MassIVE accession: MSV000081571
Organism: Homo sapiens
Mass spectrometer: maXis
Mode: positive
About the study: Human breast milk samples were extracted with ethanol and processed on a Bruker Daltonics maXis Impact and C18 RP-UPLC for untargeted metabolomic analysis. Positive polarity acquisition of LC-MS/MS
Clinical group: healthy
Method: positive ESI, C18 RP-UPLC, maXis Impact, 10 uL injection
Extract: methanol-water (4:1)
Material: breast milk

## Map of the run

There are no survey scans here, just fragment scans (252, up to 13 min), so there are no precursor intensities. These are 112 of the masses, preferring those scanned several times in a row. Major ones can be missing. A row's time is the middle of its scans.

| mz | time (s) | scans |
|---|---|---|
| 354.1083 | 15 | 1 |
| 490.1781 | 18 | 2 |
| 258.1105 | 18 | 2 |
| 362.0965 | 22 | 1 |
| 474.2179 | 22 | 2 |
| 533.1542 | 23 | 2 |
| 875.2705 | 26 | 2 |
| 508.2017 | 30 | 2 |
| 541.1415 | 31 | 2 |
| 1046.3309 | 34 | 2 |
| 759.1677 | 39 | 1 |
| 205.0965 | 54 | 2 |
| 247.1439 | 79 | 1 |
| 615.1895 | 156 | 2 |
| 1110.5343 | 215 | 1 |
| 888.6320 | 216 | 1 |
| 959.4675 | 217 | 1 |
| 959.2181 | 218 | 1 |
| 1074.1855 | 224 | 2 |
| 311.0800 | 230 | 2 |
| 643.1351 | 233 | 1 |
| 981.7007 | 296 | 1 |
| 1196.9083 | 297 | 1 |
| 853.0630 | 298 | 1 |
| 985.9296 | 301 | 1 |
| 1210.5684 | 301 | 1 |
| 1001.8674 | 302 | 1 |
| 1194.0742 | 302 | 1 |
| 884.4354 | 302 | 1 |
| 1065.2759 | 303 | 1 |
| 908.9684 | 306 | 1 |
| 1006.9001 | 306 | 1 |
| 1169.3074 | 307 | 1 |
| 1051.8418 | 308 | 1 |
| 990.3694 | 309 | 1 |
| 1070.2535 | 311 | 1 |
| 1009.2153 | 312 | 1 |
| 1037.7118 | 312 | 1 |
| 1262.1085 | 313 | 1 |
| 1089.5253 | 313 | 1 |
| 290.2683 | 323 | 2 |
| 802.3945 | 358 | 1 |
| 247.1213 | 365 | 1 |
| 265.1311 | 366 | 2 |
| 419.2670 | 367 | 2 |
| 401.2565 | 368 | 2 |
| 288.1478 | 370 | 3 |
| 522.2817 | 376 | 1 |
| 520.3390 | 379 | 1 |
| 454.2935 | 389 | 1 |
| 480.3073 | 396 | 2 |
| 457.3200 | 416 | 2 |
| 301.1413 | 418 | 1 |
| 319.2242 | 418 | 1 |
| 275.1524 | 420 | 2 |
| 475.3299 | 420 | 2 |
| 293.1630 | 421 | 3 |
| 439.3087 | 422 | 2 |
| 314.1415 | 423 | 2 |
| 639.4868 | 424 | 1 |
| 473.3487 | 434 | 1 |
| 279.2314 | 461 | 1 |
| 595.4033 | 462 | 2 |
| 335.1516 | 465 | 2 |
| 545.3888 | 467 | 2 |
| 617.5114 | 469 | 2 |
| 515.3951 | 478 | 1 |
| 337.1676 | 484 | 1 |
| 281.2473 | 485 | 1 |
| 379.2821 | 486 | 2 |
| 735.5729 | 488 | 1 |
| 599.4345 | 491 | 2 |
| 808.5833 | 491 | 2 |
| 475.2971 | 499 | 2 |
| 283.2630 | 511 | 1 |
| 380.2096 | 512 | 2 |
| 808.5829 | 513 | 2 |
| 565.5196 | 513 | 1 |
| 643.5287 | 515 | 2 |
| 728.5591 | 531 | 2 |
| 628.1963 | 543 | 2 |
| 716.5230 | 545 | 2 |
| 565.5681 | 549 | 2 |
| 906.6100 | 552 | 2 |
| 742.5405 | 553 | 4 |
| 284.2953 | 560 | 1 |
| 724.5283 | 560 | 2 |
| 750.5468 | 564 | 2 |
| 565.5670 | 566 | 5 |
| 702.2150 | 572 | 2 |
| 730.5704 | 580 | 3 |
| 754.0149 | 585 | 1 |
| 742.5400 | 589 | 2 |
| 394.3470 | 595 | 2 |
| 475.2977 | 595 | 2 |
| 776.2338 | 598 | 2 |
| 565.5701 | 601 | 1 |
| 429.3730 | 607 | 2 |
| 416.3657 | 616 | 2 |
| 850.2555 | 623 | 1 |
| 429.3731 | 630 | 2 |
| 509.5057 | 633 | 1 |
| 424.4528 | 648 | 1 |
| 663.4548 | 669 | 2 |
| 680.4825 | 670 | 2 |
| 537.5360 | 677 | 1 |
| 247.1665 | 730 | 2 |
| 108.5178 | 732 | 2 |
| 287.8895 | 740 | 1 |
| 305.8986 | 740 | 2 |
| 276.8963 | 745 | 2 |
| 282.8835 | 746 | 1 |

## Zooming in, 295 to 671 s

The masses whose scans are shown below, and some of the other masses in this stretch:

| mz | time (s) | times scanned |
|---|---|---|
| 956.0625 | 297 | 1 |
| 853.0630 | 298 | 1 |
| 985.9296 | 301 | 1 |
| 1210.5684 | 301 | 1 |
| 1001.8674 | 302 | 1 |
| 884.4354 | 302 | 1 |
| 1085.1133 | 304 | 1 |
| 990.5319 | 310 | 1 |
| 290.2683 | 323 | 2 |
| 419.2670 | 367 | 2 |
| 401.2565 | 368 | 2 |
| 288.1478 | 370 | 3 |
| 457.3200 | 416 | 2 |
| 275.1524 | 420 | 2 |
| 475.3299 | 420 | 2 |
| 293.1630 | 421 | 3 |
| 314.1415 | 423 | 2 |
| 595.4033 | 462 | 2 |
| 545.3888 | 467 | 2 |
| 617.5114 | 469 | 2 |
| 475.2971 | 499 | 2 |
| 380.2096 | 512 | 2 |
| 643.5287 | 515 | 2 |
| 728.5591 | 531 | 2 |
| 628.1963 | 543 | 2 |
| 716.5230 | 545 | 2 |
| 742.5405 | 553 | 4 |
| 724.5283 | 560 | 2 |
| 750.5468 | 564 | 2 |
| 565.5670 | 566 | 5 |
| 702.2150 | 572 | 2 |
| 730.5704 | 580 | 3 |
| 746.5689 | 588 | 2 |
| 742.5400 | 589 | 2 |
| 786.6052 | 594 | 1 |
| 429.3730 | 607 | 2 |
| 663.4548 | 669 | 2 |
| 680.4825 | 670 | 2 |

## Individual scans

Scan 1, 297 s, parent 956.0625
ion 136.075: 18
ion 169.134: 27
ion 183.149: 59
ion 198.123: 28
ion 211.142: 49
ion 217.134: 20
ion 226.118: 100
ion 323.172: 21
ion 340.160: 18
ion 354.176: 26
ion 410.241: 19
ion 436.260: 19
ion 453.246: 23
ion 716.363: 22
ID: Fragments with one fitting formula: 169.134 C9H17N2O+.

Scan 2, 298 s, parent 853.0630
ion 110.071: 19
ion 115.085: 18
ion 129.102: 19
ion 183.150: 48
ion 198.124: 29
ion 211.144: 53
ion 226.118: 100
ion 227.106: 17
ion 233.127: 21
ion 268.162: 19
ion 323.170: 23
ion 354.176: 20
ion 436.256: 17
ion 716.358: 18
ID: Fragments with one fitting formula: 110.071 C5H8N3+. Often a marker: 110.071 (histidine immonium); isomers are possible.

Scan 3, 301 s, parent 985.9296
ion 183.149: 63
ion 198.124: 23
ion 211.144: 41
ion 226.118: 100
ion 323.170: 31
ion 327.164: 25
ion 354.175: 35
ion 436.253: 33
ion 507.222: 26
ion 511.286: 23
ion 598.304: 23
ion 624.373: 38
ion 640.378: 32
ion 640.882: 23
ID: No confident match or formula.

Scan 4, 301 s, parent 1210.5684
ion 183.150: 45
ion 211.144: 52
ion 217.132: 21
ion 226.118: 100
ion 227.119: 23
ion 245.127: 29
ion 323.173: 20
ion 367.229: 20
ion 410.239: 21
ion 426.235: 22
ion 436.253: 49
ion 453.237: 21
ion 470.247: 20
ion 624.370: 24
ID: Unassigned.

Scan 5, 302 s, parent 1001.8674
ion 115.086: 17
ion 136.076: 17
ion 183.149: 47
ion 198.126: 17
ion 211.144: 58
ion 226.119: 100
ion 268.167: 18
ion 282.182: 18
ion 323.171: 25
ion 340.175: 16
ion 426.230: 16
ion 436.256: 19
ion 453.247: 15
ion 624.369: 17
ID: Fragments with one fitting formula: 136.076 C8H10NO+, 115.086 C5H11N2O+. Often a marker: 136.076 (tyrosine immonium); isomers are possible.

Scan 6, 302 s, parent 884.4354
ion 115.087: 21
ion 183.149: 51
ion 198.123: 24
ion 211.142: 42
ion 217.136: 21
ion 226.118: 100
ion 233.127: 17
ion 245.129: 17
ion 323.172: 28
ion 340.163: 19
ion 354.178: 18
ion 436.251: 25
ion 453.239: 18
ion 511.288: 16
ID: Fragments with one fitting formula: 115.087 C5H11N2O+.

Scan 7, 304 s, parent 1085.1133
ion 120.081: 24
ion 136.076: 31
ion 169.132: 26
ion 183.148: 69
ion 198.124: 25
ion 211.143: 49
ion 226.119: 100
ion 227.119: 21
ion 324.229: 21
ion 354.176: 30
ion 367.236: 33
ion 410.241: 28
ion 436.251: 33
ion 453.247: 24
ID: Fragments with one fitting formula: 136.076 C8H10NO+, 120.081 C8H10N+. Often a marker: 136.076 (tyrosine immonium), 120.081 (phenylalanine immonium); isomers are possible.

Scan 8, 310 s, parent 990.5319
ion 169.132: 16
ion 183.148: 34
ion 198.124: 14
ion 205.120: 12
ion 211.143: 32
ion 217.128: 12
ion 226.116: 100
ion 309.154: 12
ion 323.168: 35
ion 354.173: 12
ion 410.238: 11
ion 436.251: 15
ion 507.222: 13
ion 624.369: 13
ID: No confident match or formula.

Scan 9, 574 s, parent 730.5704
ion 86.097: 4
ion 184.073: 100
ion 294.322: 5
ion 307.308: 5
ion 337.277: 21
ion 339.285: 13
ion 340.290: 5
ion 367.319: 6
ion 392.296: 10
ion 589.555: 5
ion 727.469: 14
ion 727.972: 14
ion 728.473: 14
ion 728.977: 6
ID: Best ion formula, uncertain: C41H81NO7P+. Likely class: Glycerophospholipids. A better scan would help confirm this.
Peaks: 589.555: C39H73O3+; 392.296: C27H38NO+; 367.319: C23H43O3+; 337.277: C24H35N+•; 184.073: C5H15NO4P+; 86.097: C5H12N+

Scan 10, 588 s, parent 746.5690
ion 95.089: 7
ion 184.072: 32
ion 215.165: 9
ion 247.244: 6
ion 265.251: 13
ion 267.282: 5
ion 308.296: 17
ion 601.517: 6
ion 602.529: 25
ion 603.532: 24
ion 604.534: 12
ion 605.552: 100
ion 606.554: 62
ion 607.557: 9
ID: The ion is C41H81NO8P+.
Peaks: 605.552: C39H73O4+; 603.532: C39H71O4+; 602.529: C35H73NO4P+; 601.517: C39H69O4+; 215.165: C12H23O3+; 184.072: C5H15NO4P+

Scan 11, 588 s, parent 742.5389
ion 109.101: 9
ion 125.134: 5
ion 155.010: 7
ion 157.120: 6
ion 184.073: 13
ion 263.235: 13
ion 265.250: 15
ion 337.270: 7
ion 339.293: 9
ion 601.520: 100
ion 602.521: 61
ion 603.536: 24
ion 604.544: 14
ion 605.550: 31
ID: The ion is C41H77NO8P+. Likely class: Glycerophospholipids.
Peaks: 605.550: C39H73O4+; 603.536: C39H71O4+; 601.520: C39H69O4+; 184.073: C5H15NO4P+; 155.010: C3H8O5P+; 109.101: C8H13+

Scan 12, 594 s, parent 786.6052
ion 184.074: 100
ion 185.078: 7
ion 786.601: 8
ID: Best ion formula, uncertain: C44H85NO8P+. Likely class: Glycerophospholipids. A better scan would help confirm this.
Peaks: 786.601: C44H85NO8P+ precursor; 184.074: C5H15NO4P+

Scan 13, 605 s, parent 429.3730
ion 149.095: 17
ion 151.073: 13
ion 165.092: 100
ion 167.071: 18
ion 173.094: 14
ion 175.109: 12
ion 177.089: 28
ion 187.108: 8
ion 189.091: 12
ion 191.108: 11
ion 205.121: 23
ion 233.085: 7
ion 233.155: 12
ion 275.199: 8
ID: The ion is C29H49O2+.
Peaks: 275.199: C18H27O2+; 205.121: C13H17O2+; 189.091: C12H13O2+; 165.092: C10H13O2+; 149.095: C10H13O+

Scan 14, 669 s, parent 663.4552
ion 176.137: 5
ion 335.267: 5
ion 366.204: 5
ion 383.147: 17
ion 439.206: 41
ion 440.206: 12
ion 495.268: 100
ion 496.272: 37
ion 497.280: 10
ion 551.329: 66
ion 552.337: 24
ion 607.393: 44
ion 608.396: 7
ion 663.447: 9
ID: Putatively Tris(2,4-di-tert-butylphenyl)phosphate (C42H63O4P, [M+H]+): CC(C)(C)c1ccc(OP(=O)(Oc2ccc(C(C)(C)C)cc2C(C)(C)C)Oc2ccc(C(C)(C)C)cc2C(C)(C)C)c(C(C)(C)C)c1. Class: Organic phosphoric acids and derivatives.
Peaks: 663.447: C42H64O4P+ precursor; 607.393: C38H56O4P+ (loss of C4H8); 552.337: C34H49O4P+•; 551.329: C34H48O4P+

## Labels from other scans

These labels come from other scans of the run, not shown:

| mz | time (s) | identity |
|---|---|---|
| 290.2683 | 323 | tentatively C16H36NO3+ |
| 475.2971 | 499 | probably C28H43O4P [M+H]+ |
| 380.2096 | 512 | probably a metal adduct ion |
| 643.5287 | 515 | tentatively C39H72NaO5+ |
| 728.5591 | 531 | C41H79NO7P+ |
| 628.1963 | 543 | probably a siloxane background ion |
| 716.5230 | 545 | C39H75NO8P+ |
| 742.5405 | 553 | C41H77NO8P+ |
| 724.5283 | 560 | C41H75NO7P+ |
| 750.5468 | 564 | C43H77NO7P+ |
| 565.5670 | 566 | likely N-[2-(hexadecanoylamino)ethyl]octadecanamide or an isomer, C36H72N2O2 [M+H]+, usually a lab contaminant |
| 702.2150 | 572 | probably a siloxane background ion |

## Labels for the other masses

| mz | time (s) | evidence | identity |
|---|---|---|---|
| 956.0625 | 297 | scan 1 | unknown |
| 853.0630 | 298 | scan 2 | unknown |
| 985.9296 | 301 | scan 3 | unknown |
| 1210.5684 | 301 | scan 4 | unknown |
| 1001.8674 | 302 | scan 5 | unknown |
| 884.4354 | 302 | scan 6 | unknown |
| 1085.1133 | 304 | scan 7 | unknown |
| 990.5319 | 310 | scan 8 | unknown |
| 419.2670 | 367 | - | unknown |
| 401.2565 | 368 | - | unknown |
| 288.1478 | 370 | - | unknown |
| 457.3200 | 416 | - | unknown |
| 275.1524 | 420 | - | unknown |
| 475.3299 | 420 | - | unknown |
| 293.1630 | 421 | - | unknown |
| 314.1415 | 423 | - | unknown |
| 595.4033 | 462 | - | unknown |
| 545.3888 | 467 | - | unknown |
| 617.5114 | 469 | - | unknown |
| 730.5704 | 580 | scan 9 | tentatively C41H81NO7P+ |
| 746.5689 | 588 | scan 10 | C41H81NO8P+ |
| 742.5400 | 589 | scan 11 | C41H77NO8P+ |
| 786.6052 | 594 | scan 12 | tentatively C44H85NO8P+ |
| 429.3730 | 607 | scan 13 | C29H49O2+ |
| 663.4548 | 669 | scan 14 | putatively Tris(2,4-di-tert-butylphenyl)phosphate, C42H63O4P [M+H]+, usually a lab contaminant |
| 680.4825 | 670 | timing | probably [M+NH4]+ of the molecule that gives 663.4548 (putatively Tris(2,4-di-tert-butylphenyl)phosphate), usually a lab contaminant |

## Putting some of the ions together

- At 669 s, 2 masses probably come from one molecule, putatively Tris(2,4-di-tert-butylphenyl)phosphate (C42H63O4P), usually a lab contaminant: 663.4548 [M+H]+ and 680.4825 [M+NH4]+.